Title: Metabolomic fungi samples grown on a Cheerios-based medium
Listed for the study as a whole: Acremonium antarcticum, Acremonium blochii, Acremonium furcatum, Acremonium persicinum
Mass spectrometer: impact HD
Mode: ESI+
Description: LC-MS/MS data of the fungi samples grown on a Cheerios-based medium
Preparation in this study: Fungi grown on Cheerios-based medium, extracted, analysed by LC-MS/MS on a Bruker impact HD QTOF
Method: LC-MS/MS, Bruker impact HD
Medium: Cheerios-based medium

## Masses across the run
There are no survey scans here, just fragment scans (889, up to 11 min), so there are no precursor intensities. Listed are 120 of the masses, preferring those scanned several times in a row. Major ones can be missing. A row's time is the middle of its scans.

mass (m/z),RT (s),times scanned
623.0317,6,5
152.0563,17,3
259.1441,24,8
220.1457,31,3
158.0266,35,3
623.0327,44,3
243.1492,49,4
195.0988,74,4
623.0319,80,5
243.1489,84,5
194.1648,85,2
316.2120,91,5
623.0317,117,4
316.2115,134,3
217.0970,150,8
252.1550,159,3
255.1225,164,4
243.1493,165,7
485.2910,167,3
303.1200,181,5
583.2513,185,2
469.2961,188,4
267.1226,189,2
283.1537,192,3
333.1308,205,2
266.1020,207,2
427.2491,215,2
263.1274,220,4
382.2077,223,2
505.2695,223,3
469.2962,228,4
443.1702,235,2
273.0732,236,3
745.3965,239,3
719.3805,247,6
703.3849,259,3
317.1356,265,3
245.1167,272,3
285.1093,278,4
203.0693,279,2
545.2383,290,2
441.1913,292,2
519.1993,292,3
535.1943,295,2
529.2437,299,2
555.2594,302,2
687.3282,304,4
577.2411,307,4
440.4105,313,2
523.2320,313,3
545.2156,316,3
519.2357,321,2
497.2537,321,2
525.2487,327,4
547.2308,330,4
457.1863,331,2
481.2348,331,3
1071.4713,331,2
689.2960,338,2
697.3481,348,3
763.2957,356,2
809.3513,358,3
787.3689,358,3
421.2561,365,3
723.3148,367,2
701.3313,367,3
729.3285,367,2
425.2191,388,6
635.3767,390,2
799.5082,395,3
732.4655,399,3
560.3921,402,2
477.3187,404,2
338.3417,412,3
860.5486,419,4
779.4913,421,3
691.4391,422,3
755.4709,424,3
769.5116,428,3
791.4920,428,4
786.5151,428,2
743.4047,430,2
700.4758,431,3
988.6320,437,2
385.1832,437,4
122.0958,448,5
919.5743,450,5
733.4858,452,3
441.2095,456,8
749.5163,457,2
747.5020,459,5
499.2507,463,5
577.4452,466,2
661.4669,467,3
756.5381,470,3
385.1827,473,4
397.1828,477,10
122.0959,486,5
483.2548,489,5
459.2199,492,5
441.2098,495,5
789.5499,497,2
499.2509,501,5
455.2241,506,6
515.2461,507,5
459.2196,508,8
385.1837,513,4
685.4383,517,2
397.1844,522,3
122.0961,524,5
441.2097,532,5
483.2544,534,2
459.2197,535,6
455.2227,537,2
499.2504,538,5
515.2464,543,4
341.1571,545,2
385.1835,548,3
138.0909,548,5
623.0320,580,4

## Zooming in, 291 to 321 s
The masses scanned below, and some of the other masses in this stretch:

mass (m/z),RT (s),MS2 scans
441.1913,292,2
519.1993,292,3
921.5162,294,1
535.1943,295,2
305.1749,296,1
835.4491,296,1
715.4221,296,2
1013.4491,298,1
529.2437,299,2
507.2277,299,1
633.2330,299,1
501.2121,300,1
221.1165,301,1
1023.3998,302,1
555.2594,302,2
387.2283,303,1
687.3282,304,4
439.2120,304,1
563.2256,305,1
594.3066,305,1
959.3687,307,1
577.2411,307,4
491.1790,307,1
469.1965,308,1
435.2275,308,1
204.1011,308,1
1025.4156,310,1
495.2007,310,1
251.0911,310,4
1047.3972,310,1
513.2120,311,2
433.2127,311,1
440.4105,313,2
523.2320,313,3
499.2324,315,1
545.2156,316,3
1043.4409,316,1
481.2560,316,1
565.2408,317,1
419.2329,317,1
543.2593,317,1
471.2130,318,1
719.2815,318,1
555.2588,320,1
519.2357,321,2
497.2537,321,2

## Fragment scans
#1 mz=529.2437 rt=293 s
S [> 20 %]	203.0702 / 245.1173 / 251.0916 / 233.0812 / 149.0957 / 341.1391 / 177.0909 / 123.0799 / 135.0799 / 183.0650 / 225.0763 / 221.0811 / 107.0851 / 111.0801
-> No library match. Ranked ion formulas (unconfirmed): C29H37O9+, score 0.66. If C29H37O9+: assigned product ions: 341.1391 C20H21O5+, 251.0916 C13H15O5+, 245.1173 C15H17O3+, 233.0812 C13H13O4+, 225.0763 C11H13O5+, 221.0811 C12H13O4+, 203.0702 C12H11O3+, 183.0650 C9H11O4+, 177.0909 C11H13O2+, 149.0957 C10H13O+, 135.0799 C9H11O+, 123.0799 C8H11O+, 111.0801 C7H11O+, 107.0851 C8H11+.

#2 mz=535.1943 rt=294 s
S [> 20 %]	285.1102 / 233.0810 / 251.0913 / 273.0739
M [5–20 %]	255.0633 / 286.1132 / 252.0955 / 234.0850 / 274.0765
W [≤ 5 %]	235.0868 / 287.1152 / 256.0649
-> Best ion formula, uncertain: C28H32NaO9+. This ion alone may not settle the call. Estimated probability 0.87.
Assigned peaks:
- 233.0810: C13H13O4+
- 251.0913: C13H15O5+

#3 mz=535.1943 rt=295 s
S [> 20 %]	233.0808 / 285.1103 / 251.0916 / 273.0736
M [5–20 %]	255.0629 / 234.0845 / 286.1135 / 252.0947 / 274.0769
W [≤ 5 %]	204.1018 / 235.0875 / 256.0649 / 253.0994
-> Best ion formula, uncertain: C28H32NaO9+. This ion alone may not settle the call. Estimated probability 0.81.
Assigned peaks:
- 233.0808: C13H13O4+
- 251.0916: C13H15O5+
- 255.0629: C13H12NaO4+

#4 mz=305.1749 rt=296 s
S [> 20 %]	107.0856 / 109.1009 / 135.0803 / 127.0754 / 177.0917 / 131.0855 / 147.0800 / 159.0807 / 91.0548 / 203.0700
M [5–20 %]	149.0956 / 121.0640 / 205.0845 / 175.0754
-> Composition C18H25O4+; not identified further. Estimated probability 0.97.
Assigned peaks:
- 91.0548: C7H7+
- 107.0856: C8H11+
- 109.1009: C8H13+
- 121.0640: C8H9O+
- 127.0754: C7H11O2+
- 131.0855: C10H11+
- 135.0803: C9H11O+
- 147.0800: C10H11O+
- 149.0956: C10H13O+
- 159.0807: C11H11O+
- 175.0754: C11H11O2+
- 203.0700: C12H11O3+
- 205.0845: C12H13O3+

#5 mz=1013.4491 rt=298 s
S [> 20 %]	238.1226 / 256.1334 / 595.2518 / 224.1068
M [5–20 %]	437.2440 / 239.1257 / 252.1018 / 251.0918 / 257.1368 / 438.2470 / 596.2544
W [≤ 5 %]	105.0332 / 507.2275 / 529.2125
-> Composition C64H61N4O8+; not identified further. Estimated probability 0.95.
Assigned peaks:
- 105.0332: C7H5O+
- 224.1068: C15H14NO+
- 238.1226: C16H16NO+
- 252.1018: C16H14NO2+
- 256.1334: C16H18NO2+
- 595.2518: C34H35N4O6+

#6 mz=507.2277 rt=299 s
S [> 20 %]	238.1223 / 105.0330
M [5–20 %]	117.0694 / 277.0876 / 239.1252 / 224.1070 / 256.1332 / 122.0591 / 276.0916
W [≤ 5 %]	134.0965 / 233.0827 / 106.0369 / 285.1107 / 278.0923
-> Tentative: Asperphenamate (C32H30N2O4, [M+H]+), O=C(NC(COC(=O)C(Cc1ccccc1)NC(=O)c1ccccc1)Cc1ccccc1)c1ccccc1, or a close isomer.
Assigned peaks:
- 105.0330: C7H5O+
- 117.0694: C9H9+
- 122.0591: C7H8NO+
- 134.0965: C9H12N+
- 224.1070: C15H14NO+
- 238.1223: C16H16NO+
- 256.1332: C16H18NO2+

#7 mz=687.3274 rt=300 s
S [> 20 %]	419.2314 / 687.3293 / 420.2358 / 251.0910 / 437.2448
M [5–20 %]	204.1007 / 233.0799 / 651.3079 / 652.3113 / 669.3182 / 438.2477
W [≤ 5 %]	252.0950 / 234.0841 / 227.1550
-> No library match. Ranked ion formulas (unconfirmed): C39H47N2O9+, score 0.23. Precursor loses 2 H2O to 651.3079.

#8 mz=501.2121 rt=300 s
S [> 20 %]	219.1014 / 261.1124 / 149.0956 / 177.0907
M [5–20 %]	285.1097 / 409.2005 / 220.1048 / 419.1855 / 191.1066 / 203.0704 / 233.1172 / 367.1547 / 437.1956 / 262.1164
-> Best ion formula, uncertain: C27H33O9+. Estimated probability 0.81.
Assigned peaks:
- 149.0956: C10H13O+
- 177.0907: C11H13O2+
- 191.1066: C12H15O2+
- 203.0704: C12H11O3+
- 219.1014: C13H15O3+
- 233.1172: C14H17O3+
- 261.1124: C15H17O4+
- 285.1097: C17H17O4+
- 367.1547: C22H23O5+
- 409.2005: C25H29O5+
- 419.1855: C26H27O5+
- 437.1956: C26H29O6+

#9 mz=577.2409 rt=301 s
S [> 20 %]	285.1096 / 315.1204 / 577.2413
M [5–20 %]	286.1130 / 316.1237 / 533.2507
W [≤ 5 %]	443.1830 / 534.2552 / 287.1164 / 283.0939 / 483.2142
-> Best ion formula, uncertain: C31H38NaO9+. Estimated probability 0.51.
Assigned peaks:
- 285.1096: C15H18NaO4+
- 533.2507: C30H38NaO7+
- 577.2413: C31H38NaO9+ precursor

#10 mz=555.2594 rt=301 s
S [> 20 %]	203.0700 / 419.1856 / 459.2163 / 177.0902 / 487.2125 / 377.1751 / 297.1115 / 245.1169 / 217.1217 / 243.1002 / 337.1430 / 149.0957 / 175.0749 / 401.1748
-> Ion C31H39O9+, likely [M+H]+ of C31H38O9; structure open. Estimated probability 0.77.
Ranked candidates for C31H38O9 [M+H]+:
- 0.10 COC12OC3(O)C(=O)C4=C(O)C(=O)C5C(C5(C)C)C4(C)C(C)C3C1C(C)C1(C)C(=C(O)C(=O)C3C1C3(C)C)C2=O
- 0.90 something else
Assigned peaks:
- 149.0957: C10H13O+
- 175.0749: C11H11O2+
- 177.0902: C11H13O2+
- 203.0700: C12H11O3+
- 217.1217: C14H17O2+
- 243.1002: C15H15O3+
- 245.1169: C15H17O3+
- 297.1115: C18H17O4+
- 337.1430: C21H21O4+
- 377.1751: C24H25O4+
- 419.1856: C26H27O5+
- 459.2163: C29H31O5+
- 487.2125: C30H31O6+

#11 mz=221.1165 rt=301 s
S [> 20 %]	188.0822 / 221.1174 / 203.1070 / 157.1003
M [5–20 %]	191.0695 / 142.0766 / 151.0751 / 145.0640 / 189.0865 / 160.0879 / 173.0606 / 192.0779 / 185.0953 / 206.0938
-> Composition C13H17O3+; not identified further. Estimated probability 1.00.
Assigned peaks:
- 142.0766: C11H10+•
- 145.0640: C10H9O+
- 151.0751: C9H11O2+
- 157.1003: C12H13+
- 185.0953: C13H13O+
- 188.0822: C12H12O2+•
- 191.0695: C11H11O3+
- 203.1070: C13H15O2+
- 221.1174: C13H17O3+ precursor

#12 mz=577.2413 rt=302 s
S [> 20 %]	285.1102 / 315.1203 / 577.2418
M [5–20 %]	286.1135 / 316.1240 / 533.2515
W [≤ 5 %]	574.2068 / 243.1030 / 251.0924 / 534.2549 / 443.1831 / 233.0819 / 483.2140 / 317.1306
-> Best ion formula, uncertain: C31H38NaO9+. Estimated probability 0.51.
Assigned peaks:
- 533.2515: C30H38NaO7+
- 577.2418: C31H38NaO9+ precursor

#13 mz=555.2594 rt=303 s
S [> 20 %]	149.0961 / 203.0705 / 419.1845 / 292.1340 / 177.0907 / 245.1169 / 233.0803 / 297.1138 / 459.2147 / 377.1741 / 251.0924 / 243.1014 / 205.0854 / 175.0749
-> Ion C31H39O9+, likely [M+H]+ of C31H38O9; structure open. Estimated probability 0.76.
Ranked candidates for C31H38O9 [M+H]+:
- 0.10 COC12OC3(O)C(=O)C4=C(O)C(=O)C5C(C5(C)C)C4(C)C(C)C3C1C(C)C1(C)C(=C(O)C(=O)C3C1C3(C)C)C2=O
- 0.90 something else
Assigned peaks:
- 149.0961: C10H13O+
- 175.0749: C11H11O2+
- 177.0907: C11H13O2+
- 203.0705: C12H11O3+
- 205.0854: C12H13O3+
- 233.0803: C13H13O4+
- 243.1014: C15H15O3+
- 245.1169: C15H17O3+
- 377.1741: C24H25O4+
- 419.1845: C26H27O5+
- 459.2147: C29H31O5+

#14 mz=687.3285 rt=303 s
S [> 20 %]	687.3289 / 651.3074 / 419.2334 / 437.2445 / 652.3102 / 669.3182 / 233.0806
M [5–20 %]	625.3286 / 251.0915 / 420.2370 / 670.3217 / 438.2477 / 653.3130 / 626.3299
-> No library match. Ranked ion formulas (unconfirmed): C39H47N2O9+, score 0.20. Precursor loses H2O to 669.3182, 2 H2O to 651.3074.

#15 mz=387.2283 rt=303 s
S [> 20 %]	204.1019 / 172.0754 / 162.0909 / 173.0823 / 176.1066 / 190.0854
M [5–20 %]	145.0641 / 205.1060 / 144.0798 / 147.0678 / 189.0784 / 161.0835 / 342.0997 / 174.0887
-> Best ion formula, uncertain: C22H31N2O4+. Estimated probability 0.60.
Assigned peaks:
- 144.0798: C10H10N+
- 145.0641: C10H9O+
- 147.0678: C9H9NO+•
- 162.0909: C10H12NO+
- 172.0754: C11H10NO+
- 173.0823: C11H11NO+•
- 176.1066: C11H14NO+
- 189.0784: C11H11NO2+•
- 190.0854: C11H12NO2+
- 204.1019: C12H14NO2+

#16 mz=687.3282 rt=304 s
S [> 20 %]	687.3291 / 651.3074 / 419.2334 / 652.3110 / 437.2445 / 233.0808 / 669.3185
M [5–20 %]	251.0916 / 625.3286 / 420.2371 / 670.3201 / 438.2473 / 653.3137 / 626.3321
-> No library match. Ranked ion formulas (unconfirmed): C39H47N2O9+, score 0.22. Precursor loses H2O to 669.3185, 2 H2O to 651.3074.

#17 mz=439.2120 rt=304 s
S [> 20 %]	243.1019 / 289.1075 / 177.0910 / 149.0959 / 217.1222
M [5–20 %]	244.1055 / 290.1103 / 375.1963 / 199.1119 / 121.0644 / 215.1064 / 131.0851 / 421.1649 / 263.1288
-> Ion C26H31O6+, likely [M+H]+ of C26H30O6; structure open. Estimated probability 0.87.
Assigned peaks:
- 121.0644: C8H9O+
- 131.0851: C10H11+
- 149.0959: C10H13O+
- 177.0910: C11H13O2+
- 199.1119: C14H15O+
- 215.1064: C14H15O2+
- 217.1222: C14H17O2+
- 243.1019: C15H15O3+
- 289.1075: C16H17O5+
- 375.1963: C25H27O3+

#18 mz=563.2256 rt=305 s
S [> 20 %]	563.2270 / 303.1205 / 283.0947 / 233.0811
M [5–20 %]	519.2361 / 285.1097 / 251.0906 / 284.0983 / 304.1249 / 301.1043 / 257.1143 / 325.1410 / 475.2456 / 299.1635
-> Best ion formula, uncertain: C30H36NaO9+. Estimated probability 0.60.
Assigned peaks:
- 233.0811: C13H13O4+
- 251.0906: C13H15O5+
- 257.1143: C14H18NaO3+
- 299.1635: C19H23O3+
- 301.1043: C15H18NaO5+
- 519.2361: C29H36NaO7+
- 563.2270: C30H36NaO9+ precursor

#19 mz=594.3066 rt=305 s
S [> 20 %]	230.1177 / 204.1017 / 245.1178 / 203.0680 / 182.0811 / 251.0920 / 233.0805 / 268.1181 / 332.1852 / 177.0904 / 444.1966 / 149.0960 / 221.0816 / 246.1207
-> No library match. Ranked ion formulas (unconfirmed): C29H49NNaO8S+, score 0.45. By mass alone: 149.0960 C10H13O+.

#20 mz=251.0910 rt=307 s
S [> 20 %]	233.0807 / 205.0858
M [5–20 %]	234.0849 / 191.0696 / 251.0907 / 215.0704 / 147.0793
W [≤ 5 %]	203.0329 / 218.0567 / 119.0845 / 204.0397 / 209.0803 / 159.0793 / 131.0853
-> Composition C13H15O5+; not identified further. Estimated probability 1.00. Likely class: Benzopyrans.
Assigned peaks:
- 147.0793: C10H11O+
- 191.0696: C11H11O3+
- 203.0329: C11H7O4+
- 205.0858: C12H13O3+
- 215.0704: C13H11O3+
- 233.0807: C13H13O4+
- 251.0907: C13H15O5+ precursor

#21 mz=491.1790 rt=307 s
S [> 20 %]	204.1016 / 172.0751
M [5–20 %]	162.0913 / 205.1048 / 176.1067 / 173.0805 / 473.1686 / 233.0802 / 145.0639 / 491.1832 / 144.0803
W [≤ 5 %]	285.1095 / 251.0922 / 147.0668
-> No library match. Ranked ion formulas (unconfirmed): C19H31N4O9S+, score 0.08. Precursor loses H2O to 473.1686. By mass alone: 144.0803 C10H10N+.

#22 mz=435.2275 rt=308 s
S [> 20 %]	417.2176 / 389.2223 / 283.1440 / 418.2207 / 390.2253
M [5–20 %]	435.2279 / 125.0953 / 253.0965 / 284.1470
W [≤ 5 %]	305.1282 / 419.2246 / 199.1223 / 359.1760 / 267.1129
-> Ion C26H31N2O4+, likely [M+H]+ of C26H30N2O4; structure open. Estimated probability 0.85.
Assigned peaks:
- 125.0953: C8H13O+
- 199.1223: C13H15N2+
- 253.0965: C15H13N2O2+
- 283.1440: C17H19N2O2+
- 305.1282: C19H17N2O2+
- 359.1760: C23H23N2O2+
- 389.2223: C25H29N2O2+
- 417.2176: C26H29N2O3+
- 435.2279: C26H31N2O4+ precursor

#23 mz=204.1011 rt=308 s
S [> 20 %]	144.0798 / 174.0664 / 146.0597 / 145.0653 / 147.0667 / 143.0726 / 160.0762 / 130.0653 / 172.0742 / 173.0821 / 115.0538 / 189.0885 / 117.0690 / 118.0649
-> Composition C12H14NO2+; not identified further. Estimated probability 0.99.
Assigned peaks:
- 115.0538: C9H7+
- 117.0690: C9H9+
- 118.0649: C8H8N+
- 130.0653: C9H8N+
- 143.0726: C10H9N+•
- 144.0798: C10H10N+
- 145.0653: C10H9O+
- 146.0597: C9H8NO+
- 147.0667: C9H9NO+•
- 160.0762: C10H10NO+
- 173.0821: C11H11NO+•
- 174.0664: C11H10O2+•

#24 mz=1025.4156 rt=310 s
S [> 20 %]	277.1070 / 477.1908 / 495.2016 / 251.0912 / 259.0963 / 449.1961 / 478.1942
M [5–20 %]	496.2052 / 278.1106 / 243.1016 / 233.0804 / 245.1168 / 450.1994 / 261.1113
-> Best ion formula, uncertain: C56H65O18+. This ion alone may not settle the call. Estimated probability 0.70.
Assigned peaks:
- 233.0804: C13H13O4+
- 243.1016: C15H15O3+
- 245.1168: C15H17O3+
- 251.0912: C13H15O5+
- 259.0963: C15H15O4+
- 261.1113: C15H17O4+
- 277.1070: C15H17O5+
- 449.1961: C27H29O6+
- 477.1908: C28H29O7+
- 495.2016: C28H31O8+

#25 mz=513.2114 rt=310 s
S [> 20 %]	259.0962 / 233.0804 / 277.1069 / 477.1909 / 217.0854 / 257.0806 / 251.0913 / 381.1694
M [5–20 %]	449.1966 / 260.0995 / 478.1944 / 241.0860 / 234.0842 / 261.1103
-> [M+H]+ of C28H32O9; a weak lead is Citrifuran D, CCC=CC=CC1(C)OC(CC2CC3OC(C)C(C)c4c(C)c(O)c(C(=O)O)c(c43)O2)=C(C(=O)O)C1=O or something close to it. Estimated probability 0.50.
Ranked candidates for C28H32O9 [M+H]+:
- 0.38 Citrifuran D, CCC=CC=CC1(C)OC(CC2CC3OC(C)C(C)c4c(C)c(O)c(C(=O)O)c(c43)O2)=C(C(=O)O)C1=O
- 0.62 something else
Assigned peaks:
- 217.0854: C13H13O3+
- 233.0804: C13H13O4+
- 241.0860: C15H13O3+
- 251.0913: C13H15O5+
- 257.0806: C15H13O4+
- 259.0962: C15H15O4+
- 261.1103: C15H17O4+
- 277.1069: C15H17O5+
- 381.1694: C23H25O5+
- 449.1966: C27H29O6+
- 477.1909: C28H29O7+

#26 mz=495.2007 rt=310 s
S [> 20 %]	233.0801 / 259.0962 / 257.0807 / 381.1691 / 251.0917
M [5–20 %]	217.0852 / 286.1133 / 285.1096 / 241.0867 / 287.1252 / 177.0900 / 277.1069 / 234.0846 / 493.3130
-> Elutes with scan 25, and together they fit one molecule, C28H32O9, as [M+H]+ there and [M+H-H2O]+ here. So this ion is probably C28H31O8+.
Assigned peaks:
- 177.0900: C11H13O2+
- 217.0852: C13H13O3+
- 233.0801: C13H13O4+
- 241.0867: C15H13O3+
- 251.0917: C13H15O5+
- 257.0807: C15H13O4+
- 259.0962: C15H15O4+
- 277.1069: C15H17O5+
- 381.1691: C23H25O5+

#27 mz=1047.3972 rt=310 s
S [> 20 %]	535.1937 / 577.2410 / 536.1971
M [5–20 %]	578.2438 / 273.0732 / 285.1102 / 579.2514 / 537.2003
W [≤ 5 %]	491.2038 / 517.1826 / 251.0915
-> Comes out with scan 25, and the two masses fit one molecule, C28H32O9, as [M+H]+ there and [2M+Na]+ here. That would make the ion C56H64NaO18+.

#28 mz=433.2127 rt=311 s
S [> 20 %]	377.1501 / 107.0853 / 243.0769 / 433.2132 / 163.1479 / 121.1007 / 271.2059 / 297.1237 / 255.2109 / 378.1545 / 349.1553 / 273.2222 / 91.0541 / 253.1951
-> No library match. Ranked ion formulas (unconfirmed): C24H34O5P+, score 0.14. Precursor loses C4H8 to 377.1501. By mass alone: 163.1479 C12H19+, 121.1007 C9H13+, 107.0853 C8H11+, 91.0541 C7H7+. Often a marker: 91.0541 (benzyl or tropylium); isomers are possible.

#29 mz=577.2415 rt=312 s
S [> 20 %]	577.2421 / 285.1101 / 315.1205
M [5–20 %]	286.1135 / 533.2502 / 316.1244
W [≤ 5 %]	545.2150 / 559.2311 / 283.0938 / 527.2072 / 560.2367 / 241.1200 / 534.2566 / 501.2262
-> Best ion formula, uncertain: C31H38NaO9+. Estimated probability 0.51.
Assigned peaks:
- 283.0938: C15H16NaO4+
- 533.2502: C30H38NaO7+
- 545.2150: C30H34NaO8+
- 559.2311: C31H36NaO8+
- 577.2421: C31H38NaO9+ precursor

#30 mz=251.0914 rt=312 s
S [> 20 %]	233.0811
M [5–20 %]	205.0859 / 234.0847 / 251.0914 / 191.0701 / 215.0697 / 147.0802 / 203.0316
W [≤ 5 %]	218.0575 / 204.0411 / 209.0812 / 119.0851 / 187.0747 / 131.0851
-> Composition C13H15O5+; not identified further. Estimated probability 1.00.
Assigned peaks:
- 147.0802: C10H11O+
- 191.0701: C11H11O3+
- 205.0859: C12H13O3+
- 215.0697: C13H11O3+
- 233.0811: C13H13O4+
- 251.0914: C13H15O5+ precursor

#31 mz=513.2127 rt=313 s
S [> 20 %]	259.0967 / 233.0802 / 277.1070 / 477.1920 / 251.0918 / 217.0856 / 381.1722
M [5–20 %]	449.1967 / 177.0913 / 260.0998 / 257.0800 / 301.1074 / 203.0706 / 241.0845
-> [M+H]+ of C28H32O9; a weak lead is Citrifuran D, CCC=CC=CC1(C)OC(CC2CC3OC(C)C(C)c4c(C)c(O)c(C(=O)O)c(c43)O2)=C(C(=O)O)C1=O or something close to it. Estimated probability 0.50.
Ranked candidates for C28H32O9 [M+H]+:
- 0.38 Citrifuran D, CCC=CC=CC1(C)OC(CC2CC3OC(C)C(C)c4c(C)c(O)c(C(=O)O)c(c43)O2)=C(C(=O)O)C1=O
- 0.62 something else
Assigned peaks:
- 177.0913: C11H13O2+
- 203.0706: C12H11O3+
- 217.0856: C13H13O3+
- 233.0802: C13H13O4+
- 241.0845: C15H13O3+
- 251.0918: C13H15O5+
- 257.0800: C15H13O4+
- 259.0967: C15H15O4+
- 277.1070: C15H17O5+
- 301.1074: C17H17O5+
- 449.1967: C27H29O6+
- 477.1920: C28H29O7+

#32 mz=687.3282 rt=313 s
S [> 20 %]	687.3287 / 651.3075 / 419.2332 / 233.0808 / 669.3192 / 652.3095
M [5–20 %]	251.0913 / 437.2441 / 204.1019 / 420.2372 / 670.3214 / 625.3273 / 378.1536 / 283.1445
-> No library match. Ranked ion formulas (unconfirmed): C39H47N2O9+, score 0.22. Precursor loses H2O to 669.3192, 2 H2O to 651.3075.

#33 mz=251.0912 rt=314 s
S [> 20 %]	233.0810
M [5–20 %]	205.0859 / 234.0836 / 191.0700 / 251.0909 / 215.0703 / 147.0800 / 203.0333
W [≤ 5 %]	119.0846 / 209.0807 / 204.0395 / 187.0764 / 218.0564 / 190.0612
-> Composition C13H15O5+; not identified further. Estimated probability 1.00.
Assigned peaks:
- 147.0800: C10H11O+
- 191.0700: C11H11O3+
- 203.0333: C11H7O4+
- 205.0859: C12H13O3+
- 215.0703: C13H11O3+
- 233.0810: C13H13O4+
- 251.0909: C13H15O5+ precursor

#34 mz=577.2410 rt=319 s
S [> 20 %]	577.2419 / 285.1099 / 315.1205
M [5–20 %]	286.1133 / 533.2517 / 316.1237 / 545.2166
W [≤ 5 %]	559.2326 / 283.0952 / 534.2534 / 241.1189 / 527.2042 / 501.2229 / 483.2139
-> Best ion formula, uncertain: C31H38NaO9+. Estimated probability 0.51.
Assigned peaks:
- 241.1189: C14H18NaO2+
- 283.0952: C17H15O4+
- 533.2517: C30H38NaO7+
- 577.2419: C31H38NaO9+ precursor

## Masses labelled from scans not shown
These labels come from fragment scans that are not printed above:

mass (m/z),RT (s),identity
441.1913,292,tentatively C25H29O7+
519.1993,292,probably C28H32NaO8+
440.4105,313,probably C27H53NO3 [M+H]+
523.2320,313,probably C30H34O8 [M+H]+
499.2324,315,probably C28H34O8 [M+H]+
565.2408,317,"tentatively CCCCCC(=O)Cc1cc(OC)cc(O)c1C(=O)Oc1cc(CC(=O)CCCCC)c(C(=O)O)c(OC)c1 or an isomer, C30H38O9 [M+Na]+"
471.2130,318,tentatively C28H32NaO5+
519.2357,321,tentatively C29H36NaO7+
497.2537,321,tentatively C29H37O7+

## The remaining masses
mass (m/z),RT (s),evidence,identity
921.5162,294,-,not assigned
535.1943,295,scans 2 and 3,tentatively C28H32NaO9+
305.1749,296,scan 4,C18H25O4+
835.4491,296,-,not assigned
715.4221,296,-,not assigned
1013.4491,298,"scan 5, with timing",probably [2M+H]+ of the molecule that gives 507.2277 (tentatively Asperphenamate or an isomer)
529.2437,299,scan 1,not assigned
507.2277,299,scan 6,"tentatively Asperphenamate or an isomer, C32H30N2O4 [M+H]+"
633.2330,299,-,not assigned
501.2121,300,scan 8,tentatively C27H33O9+
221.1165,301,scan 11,C13H17O3+
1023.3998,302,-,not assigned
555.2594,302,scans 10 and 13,probably C31H38O9 [M+H]+
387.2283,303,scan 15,tentatively C22H31N2O4+
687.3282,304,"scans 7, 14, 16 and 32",not assigned
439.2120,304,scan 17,probably C26H30O6 [M+H]+
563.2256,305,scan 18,tentatively C30H36NaO9+
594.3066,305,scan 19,not assigned
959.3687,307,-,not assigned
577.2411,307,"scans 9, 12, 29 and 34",tentatively C31H38NaO9+
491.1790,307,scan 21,not assigned
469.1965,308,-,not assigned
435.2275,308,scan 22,probably C26H30N2O4 [M+H]+
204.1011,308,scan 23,C12H14NO2+
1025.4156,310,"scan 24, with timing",probably [2M+H]+ of the molecule that gives 513.2120 (tentatively Citrifuran D or an isomer)
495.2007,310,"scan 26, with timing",probably [M+H-H2O]+ of the molecule that gives 513.2120 (tentatively Citrifuran D or an isomer)
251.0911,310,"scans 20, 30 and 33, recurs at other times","C13H15O5+ (perhaps background, or a peak's tail)"
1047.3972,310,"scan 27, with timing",probably [2M+Na]+ of the molecule that gives 513.2120 (tentatively Citrifuran D or an isomer)
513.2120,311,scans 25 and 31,"tentatively Citrifuran D or an isomer, C28H32O9 [M+H]+"
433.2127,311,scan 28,not assigned
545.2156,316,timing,probably [M+Na]+ of the molecule that gives 523.2320 (C30H34O8)
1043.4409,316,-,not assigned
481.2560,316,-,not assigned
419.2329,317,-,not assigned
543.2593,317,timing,probably [M+H]+ of the molecule that gives 565.2408 (C30H38O9)
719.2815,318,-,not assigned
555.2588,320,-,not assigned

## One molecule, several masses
- At 299 s, 2 masses probably come from one molecule, tentatively Asperphenamate or an isomer (C32H30N2O4): 507.2277 [M+H]+ and 1013.4491 [2M+H]+.
- At 311 s, 4 masses probably come from one molecule, tentatively Citrifuran D or an isomer (C28H32O9): 513.2120 [M+H]+, 495.2007 [M+H-H2O]+, 1025.4156 [2M+H]+ and 1047.3972 [2M+Na]+.
- At 313 s, 2 masses probably come from one molecule, C30H34O8: 523.2320 [M+H]+ and 545.2156 [M+Na]+.
- At 317 s, 2 masses probably come from one molecule, tentatively CCCCCC(=O)Cc1cc(OC)cc(O)c1C(=O)Oc1cc(CC(=O)CCCCC)c(C(=O)O)c(OC)c1 or an isomer (C30H38O9): 565.2408 [M+Na]+ and 543.2593 [M+H]+.